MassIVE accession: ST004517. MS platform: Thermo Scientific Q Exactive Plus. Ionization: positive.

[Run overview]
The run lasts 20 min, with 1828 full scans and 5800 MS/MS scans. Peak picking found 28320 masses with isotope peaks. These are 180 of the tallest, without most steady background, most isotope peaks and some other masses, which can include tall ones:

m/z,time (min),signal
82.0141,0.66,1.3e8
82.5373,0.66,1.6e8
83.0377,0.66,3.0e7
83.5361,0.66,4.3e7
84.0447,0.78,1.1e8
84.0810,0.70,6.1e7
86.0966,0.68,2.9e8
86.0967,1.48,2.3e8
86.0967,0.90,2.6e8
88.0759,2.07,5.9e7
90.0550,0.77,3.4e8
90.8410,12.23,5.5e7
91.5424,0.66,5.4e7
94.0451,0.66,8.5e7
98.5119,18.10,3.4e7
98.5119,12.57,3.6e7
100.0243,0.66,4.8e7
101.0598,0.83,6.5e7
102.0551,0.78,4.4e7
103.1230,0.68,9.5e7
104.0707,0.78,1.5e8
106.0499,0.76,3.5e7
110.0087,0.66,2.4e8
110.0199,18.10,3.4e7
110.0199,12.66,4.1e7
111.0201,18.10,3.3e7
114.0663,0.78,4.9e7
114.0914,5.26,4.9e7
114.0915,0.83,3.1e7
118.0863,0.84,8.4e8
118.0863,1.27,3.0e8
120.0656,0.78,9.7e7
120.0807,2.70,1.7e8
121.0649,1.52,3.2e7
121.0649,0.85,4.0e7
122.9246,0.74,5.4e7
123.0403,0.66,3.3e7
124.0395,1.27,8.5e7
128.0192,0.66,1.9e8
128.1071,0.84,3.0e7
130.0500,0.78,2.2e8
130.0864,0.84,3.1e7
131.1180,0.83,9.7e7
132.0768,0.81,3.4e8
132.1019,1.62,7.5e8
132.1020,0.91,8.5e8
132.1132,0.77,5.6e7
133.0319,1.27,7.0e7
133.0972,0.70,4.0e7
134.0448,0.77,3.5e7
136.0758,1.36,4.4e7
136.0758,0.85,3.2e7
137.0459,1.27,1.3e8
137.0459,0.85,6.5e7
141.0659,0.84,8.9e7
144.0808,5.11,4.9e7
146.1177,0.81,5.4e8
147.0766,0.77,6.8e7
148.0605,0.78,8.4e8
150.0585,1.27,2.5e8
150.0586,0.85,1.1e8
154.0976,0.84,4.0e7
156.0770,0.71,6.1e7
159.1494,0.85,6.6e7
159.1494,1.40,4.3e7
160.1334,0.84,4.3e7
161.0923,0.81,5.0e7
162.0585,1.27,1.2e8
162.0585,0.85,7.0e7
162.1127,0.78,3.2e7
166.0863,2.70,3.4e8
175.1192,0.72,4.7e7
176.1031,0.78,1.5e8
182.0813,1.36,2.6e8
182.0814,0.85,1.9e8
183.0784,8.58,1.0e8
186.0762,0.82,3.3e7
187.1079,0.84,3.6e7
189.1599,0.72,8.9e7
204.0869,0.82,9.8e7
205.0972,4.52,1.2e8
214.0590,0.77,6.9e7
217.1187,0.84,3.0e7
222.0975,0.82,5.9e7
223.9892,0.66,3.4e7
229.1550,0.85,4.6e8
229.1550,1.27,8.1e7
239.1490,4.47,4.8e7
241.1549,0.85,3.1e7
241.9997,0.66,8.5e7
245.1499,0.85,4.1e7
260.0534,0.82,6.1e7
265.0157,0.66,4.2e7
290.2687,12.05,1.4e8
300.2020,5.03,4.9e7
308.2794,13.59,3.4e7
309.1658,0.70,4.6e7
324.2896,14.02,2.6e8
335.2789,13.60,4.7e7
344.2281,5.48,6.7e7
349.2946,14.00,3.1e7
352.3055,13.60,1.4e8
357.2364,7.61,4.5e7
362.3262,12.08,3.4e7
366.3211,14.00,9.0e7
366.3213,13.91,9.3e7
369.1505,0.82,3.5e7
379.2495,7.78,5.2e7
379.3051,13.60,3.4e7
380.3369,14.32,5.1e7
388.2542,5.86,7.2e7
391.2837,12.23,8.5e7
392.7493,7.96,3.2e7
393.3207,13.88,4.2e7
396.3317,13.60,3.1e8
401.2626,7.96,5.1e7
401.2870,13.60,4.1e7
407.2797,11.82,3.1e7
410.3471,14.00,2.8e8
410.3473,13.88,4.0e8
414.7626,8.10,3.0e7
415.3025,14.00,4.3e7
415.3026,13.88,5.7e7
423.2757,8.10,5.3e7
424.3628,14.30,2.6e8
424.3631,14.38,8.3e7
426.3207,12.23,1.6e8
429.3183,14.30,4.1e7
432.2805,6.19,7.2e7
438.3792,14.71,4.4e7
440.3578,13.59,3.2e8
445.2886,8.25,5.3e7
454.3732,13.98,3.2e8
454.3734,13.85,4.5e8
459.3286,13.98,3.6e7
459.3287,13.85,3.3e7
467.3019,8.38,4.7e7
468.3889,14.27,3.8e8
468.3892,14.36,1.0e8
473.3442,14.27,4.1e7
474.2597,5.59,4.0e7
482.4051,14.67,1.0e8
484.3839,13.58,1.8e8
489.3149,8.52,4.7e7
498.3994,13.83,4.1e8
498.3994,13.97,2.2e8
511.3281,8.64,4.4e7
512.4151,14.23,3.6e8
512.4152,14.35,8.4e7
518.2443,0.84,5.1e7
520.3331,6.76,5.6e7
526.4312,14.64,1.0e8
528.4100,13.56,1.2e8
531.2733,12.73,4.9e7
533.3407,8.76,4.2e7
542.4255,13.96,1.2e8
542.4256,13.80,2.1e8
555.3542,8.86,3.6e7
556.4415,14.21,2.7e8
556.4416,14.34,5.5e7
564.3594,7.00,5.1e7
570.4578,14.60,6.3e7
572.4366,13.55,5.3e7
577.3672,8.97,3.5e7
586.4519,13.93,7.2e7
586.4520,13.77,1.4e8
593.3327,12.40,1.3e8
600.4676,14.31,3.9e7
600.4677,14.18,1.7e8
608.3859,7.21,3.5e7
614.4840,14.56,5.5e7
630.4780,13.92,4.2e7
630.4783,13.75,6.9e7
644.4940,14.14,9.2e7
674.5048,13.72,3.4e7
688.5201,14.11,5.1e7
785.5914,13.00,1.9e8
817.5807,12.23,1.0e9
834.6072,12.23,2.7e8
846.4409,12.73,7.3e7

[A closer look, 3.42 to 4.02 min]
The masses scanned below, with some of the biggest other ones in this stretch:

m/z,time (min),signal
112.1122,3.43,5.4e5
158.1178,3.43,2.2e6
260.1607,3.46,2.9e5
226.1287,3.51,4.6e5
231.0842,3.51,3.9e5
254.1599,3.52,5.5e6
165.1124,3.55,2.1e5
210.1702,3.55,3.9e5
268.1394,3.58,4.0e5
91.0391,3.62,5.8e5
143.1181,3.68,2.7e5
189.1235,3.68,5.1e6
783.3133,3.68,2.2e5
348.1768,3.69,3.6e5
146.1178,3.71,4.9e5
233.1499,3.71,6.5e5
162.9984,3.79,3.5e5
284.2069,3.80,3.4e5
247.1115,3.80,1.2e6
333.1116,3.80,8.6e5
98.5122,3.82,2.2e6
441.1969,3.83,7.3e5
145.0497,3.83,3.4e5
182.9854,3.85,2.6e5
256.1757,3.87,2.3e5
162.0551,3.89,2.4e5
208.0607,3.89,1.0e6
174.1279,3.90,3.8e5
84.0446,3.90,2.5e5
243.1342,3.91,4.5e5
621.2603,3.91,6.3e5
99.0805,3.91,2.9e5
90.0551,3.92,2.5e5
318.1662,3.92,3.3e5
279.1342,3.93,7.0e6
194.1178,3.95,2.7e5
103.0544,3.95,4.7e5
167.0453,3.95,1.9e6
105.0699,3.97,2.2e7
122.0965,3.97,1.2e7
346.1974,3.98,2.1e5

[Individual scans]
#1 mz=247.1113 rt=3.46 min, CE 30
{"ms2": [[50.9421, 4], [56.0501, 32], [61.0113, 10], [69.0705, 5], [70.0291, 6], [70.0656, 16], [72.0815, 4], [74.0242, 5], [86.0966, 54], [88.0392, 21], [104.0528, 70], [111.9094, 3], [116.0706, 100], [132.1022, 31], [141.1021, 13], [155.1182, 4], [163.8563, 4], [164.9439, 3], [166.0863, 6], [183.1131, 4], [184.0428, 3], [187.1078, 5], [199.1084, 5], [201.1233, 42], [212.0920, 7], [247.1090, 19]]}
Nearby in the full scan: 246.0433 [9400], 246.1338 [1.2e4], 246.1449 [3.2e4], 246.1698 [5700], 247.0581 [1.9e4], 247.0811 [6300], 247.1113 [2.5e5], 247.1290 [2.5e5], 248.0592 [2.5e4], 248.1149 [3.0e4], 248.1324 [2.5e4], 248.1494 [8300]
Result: [M+H]+ of C10H18N2O3S; a weak lead is Methionylproline, CSCCC(N)C(=O)N1CCCC1C(=O)O or something close to it. Estimated probability 0.68. Class: Carboxylic acids and derivatives. The spectrum may be mixed.
Annotated peaks:
56.0501 C3H6N+
61.0113 C2H5S+
69.0705 C5H9+
70.0291 C3H4NO+
70.0656 C4H8N+
72.0815 C4H10N+
74.0242 C2H4NO2+
86.0966 C5H12N+
88.0392 C3H6NO2+
104.0528 C4H10NS+
116.0706 C5H10NO2+
132.1022 C6H14NO2+
141.1021 C7H13N2O+
155.1182 C8H15N2O+ (C2H4O2S lost)
166.0863 C9H12NO2+
187.1078 C8H15N2O3+ (C2H4S lost)
199.1084 C9H15N2O3+ (CH4S lost)
201.1233 C9H17N2O3+ (CH2S lost)
247.1090 C10H19N2O3S+ precursor

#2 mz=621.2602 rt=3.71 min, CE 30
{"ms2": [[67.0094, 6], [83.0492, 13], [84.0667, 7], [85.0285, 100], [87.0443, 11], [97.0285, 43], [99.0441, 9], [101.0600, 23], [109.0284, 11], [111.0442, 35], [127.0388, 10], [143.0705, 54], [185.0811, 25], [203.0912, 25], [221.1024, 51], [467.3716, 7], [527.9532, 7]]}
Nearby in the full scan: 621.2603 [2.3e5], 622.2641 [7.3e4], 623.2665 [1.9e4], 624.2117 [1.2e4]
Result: Likely formula C24H44O18 ([M+H]+, ion C24H45O18+). Estimated probability 0.85. Class: Organooxygen compounds.
Annotated peaks:
83.0492 C5H7O+
85.0285 C4H5O2+
87.0443 C4H7O2+
97.0285 C5H5O2+
99.0441 C5H7O2+
101.0600 C5H9O2+
109.0284 C6H5O2+
111.0442 C6H7O2+
127.0388 C6H7O3+
143.0705 C7H11O3+
185.0811 C9H13O4+
203.0912 C9H15O5+
221.1024 C9H17O6+

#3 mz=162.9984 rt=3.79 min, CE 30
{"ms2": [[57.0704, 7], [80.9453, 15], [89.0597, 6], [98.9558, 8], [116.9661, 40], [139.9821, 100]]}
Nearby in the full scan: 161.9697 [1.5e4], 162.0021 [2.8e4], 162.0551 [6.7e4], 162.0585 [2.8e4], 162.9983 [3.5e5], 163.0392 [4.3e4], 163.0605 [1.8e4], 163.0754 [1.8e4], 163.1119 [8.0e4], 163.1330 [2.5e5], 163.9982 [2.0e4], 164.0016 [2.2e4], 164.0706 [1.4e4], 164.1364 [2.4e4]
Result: Likely inorganic or metal-containing ion. Estimated probability 0.80. The spectrum may be mixed.

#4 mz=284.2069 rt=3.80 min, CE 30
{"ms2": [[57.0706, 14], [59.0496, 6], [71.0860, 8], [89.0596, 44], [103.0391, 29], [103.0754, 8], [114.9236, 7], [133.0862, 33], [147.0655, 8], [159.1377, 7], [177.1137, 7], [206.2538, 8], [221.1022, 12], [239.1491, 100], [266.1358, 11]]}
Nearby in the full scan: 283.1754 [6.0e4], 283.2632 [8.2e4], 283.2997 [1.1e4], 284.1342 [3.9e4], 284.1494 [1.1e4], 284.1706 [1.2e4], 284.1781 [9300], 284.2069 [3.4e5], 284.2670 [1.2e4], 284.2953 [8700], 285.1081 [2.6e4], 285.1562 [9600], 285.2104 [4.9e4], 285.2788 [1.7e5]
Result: Likely formula C12H26O6 ([M+NH4]+, ion C12H30NO6+). Estimated probability 0.86.
Annotated peaks:
57.0706 C4H9+
59.0496 C3H7O+
71.0860 C5H11+
89.0596 C4H9O2+
103.0391 C4H7O3+
103.0754 C5H11O2+
147.0655 C6H11O4+
159.1377 C9H19O2+
239.1491 C10H23O6+ (C2H7N lost)

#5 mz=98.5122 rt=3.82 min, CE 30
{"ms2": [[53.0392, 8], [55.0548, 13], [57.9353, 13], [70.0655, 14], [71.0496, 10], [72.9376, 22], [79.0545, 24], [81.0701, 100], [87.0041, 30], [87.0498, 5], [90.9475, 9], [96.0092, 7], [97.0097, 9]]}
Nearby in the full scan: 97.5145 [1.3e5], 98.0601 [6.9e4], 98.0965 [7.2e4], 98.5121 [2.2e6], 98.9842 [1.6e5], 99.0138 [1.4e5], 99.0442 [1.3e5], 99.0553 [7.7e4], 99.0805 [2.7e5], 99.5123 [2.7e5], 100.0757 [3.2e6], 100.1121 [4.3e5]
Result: Formula: undetermined. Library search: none.

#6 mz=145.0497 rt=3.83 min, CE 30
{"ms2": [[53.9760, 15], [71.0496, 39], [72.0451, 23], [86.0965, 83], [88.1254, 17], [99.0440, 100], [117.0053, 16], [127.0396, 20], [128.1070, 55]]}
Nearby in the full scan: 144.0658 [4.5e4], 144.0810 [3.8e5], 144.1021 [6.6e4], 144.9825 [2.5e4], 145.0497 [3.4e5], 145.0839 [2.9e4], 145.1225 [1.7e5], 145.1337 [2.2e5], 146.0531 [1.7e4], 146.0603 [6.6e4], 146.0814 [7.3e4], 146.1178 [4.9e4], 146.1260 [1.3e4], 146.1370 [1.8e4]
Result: Precursor loses CH2O2 to 99.0440, C2H2O3 to 71.0496. Low-mass fragments fit 127.0396 C6H7O3+, 99.0440 C5H7O2+, 72.0451 C3H6NO+, 71.0496 C4H7O+. Formula: undetermined. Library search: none. The spectrum may be mixed.

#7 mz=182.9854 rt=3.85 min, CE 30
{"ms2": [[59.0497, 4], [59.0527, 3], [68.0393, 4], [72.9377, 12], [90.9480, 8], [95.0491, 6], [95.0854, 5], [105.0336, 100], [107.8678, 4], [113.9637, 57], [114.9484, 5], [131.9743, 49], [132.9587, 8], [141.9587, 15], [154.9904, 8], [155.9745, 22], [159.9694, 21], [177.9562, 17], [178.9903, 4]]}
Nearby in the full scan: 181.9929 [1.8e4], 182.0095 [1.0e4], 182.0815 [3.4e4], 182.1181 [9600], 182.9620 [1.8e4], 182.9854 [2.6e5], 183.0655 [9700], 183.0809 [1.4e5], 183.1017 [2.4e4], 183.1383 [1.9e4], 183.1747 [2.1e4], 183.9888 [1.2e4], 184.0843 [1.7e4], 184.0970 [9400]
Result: Likely inorganic or metal-containing ion. Estimated probability 0.80.

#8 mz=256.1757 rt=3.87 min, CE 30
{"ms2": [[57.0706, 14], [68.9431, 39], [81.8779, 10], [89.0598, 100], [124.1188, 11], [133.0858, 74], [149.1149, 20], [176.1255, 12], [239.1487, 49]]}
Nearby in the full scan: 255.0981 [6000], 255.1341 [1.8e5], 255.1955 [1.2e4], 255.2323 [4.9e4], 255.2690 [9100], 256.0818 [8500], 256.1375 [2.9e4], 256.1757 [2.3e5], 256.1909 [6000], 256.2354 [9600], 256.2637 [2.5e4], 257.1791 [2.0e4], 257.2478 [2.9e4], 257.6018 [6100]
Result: [M+NH4]+ of C10H22O6, probably pentaethylene glycol, OCCOCCOCCOCCOCCO. Estimated probability 0.86. Class: Organooxygen compounds.
Structure candidates for C10H22O6 [M+NH4]+, most likely first:
86% pentaethylene glycol, OCCOCCOCCOCCOCCO
14% not listed
Annotated peaks:
57.0706 C4H9+
89.0598 C4H9O2+ (*CCOCCO)
239.1487 C10H23O6+ (NH3 lost)

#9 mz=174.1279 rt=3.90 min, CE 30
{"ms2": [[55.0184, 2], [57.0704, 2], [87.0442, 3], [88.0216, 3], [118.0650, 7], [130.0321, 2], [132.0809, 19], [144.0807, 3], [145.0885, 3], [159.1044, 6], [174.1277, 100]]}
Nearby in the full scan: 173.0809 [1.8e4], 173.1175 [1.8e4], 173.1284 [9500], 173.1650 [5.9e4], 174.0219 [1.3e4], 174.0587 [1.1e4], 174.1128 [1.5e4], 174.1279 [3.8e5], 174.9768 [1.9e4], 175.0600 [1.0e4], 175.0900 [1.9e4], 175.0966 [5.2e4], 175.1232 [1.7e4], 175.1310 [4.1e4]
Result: [M+H]+ of C12H15N; best candidate, uncertain: 2,2,4-Trimethyl-1,2-dihydroquinoline, CC1=CC(C)(C)Nc2ccccc21. Estimated probability 0.65. Class: Quinolines and derivatives.
Structure candidates for C12H15N [M+H]+, most likely first:
65% 2,2,4-Trimethyl-1,2-dihydroquinoline, CC1=CC(C)(C)Nc2ccccc21
35% not listed
Annotated peaks:
57.0704 C4H9+
118.0650 C8H8N+ (C4H8 lost)
132.0809 C9H10N+ (C3H6 lost)
144.0807 C10H10N+ (C2H6 lost)
145.0885 C10H11N+•
159.1044 C11H13N+•
174.1277 C12H16N+ precursor

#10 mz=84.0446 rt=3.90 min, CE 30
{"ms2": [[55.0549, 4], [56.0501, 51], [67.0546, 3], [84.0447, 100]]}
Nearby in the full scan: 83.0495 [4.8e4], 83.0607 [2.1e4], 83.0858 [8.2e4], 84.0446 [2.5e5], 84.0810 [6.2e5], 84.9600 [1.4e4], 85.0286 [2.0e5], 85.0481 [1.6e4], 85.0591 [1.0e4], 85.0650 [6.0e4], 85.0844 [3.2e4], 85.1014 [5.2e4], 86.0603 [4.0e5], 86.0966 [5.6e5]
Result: Likely formula C4H5NO ([M+H]+, ion C4H6NO+). Estimated probability 0.80. The spectrum may be mixed.
Annotated peaks:
56.0501 C3H6N+ (CO lost)
84.0447 C4H6NO+ precursor

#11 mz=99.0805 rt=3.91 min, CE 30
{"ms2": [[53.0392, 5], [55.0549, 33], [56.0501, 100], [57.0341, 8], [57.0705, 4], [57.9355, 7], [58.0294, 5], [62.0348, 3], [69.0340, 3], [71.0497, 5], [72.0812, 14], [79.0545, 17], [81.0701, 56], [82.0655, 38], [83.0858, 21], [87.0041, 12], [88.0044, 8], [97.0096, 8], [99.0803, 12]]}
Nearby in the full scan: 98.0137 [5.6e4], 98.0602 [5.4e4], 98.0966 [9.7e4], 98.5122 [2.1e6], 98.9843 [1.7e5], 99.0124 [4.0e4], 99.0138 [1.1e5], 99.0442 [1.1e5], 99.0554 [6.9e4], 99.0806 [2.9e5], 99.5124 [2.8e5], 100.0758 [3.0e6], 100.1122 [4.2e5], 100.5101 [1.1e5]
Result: Likely formula C6H10O ([M+H]+, ion C6H11O+). The spectrum may be mixed.

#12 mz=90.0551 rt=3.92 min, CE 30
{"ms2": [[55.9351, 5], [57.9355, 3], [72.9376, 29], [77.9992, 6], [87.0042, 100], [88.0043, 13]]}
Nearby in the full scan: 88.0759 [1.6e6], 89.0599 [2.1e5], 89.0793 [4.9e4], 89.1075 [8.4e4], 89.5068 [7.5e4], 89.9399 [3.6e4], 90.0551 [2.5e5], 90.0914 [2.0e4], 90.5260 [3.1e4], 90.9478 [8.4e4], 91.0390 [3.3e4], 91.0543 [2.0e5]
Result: Composition C3H8NO2+; not identified further. Some main peaks are unassigned, so the spectrum may be mixed.

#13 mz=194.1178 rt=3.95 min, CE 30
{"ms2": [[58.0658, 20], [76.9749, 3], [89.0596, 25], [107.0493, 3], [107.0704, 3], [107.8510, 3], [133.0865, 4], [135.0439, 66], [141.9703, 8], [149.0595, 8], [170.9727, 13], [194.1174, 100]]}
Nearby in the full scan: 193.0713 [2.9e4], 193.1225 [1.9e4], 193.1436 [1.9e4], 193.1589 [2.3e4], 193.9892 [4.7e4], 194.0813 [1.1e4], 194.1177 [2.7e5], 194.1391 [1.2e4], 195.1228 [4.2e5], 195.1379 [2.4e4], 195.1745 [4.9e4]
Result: Precursor loses C2H7N to 149.0595, C3H9N to 135.0439. Low-mass fragments fit 89.0596 C4H9O2+, 58.0658 C3H8N+. Formula: undetermined. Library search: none.

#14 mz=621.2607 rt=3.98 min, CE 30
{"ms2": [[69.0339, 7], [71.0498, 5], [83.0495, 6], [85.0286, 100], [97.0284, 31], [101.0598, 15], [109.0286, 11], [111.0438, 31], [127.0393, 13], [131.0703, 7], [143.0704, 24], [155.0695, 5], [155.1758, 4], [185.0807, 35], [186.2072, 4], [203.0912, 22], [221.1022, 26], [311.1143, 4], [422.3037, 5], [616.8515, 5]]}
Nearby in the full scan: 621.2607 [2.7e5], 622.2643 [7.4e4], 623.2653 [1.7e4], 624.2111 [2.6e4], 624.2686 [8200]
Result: Likely formula C24H44O18 ([M+H]+, ion C24H45O18+). Estimated probability 0.85. Class: Organooxygen compounds.
Annotated peaks:
69.0339 C4H5O+
71.0498 C4H7O+
83.0495 C5H7O+
85.0286 C4H5O2+
97.0284 C5H5O2+
101.0598 C5H9O2+
109.0286 C6H5O2+
111.0438 C6H7O2+
127.0393 C6H7O3+
131.0703 C6H11O3+
143.0704 C7H11O3+
155.0695 C8H11O3+
185.0807 C9H13O4+
203.0912 C9H15O5+
221.1022 C9H17O6+
311.1143 C15H19O7+

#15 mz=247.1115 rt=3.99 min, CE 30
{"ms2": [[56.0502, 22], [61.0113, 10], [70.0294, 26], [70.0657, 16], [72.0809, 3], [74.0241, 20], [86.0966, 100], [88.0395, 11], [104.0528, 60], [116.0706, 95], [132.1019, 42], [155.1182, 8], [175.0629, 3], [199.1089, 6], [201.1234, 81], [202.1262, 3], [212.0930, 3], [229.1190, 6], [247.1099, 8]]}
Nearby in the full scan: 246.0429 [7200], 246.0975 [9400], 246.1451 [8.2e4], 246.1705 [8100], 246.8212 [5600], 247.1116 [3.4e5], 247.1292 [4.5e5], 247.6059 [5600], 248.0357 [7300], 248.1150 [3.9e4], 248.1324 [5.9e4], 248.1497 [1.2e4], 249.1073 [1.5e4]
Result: [M+H]+ of C10H18N2O3S; a weak lead is Methionylproline, CSCCC(N)C(=O)N1CCCC1C(=O)O or something close to it. Estimated probability 0.67. Class: Carboxylic acids and derivatives. The spectrum may be mixed.
Annotated peaks:
56.0502 C3H6N+
61.0113 C2H5S+
70.0294 C3H4NO+
70.0657 C4H8N+
74.0241 C2H4NO2+
86.0966 C5H12N+
88.0395 C3H6NO2+
104.0528 C4H10NS+
116.0706 C5H10NO2+
132.1019 C6H14NO2+
155.1182 C8H15N2O+ (C2H4O2S lost)
201.1234 C9H17N2O3+ (CH2S lost)
247.1099 C10H19N2O3S+ precursor

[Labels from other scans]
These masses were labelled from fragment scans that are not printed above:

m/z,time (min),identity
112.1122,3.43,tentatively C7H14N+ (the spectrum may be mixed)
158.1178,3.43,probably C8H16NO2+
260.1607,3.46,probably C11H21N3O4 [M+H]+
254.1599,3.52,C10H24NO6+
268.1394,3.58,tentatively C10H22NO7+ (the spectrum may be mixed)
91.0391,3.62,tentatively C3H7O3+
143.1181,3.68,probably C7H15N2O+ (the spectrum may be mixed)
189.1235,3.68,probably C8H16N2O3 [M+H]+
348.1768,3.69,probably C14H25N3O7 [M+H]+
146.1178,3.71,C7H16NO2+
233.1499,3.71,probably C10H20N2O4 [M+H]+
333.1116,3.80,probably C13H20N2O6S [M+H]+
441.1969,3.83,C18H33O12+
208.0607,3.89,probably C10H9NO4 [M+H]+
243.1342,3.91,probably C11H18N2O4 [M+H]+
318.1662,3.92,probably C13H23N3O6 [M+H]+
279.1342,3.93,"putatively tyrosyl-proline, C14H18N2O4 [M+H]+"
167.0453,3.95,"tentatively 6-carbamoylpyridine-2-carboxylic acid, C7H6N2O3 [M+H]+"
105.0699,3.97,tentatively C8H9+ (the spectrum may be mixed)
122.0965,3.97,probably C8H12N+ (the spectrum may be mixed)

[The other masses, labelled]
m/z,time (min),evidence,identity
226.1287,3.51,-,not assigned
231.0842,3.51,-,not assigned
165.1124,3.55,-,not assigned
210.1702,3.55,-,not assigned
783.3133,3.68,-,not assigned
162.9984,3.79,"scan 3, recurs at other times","probably an inorganic or metal-containing ion (perhaps background, or a peak's tail)"
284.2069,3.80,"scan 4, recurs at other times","probably C12H26O6 [M+NH4]+ (perhaps background, or a peak's tail)"
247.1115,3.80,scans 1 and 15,"tentatively Methionylproline or an isomer, C10H18N2O3S [M+H]+ (the spectrum may be mixed)"
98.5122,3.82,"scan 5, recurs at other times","not assigned (perhaps background, or a peak's tail)"
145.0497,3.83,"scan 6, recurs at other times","not assigned (perhaps background, or a peak's tail)"
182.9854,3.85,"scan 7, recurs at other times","probably an inorganic or metal-containing ion (perhaps background, or a peak's tail)"
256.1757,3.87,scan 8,"likely pentaethylene glycol, C10H22O6 [M+NH4]+, usually a lab contaminant"
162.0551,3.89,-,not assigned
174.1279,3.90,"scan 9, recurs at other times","tentatively 2,2,4-Trimethyl-1,2-dihydroquinoline, C12H15N [M+H]+, usually a lab contaminant (perhaps background, or a peak's tail)"
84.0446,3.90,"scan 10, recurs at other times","probably C4H5NO [M+H]+ (the spectrum may be mixed) (perhaps background, or a peak's tail)"
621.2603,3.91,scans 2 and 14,probably C24H44O18 [M+H]+
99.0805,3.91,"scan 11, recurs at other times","probably C6H10O [M+H]+ (the spectrum may be mixed) (perhaps background, or a peak's tail)"
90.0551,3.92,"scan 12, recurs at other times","probably C3H8NO2+ (the spectrum may be mixed) (perhaps background, or a peak's tail)"
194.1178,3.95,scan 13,not assigned
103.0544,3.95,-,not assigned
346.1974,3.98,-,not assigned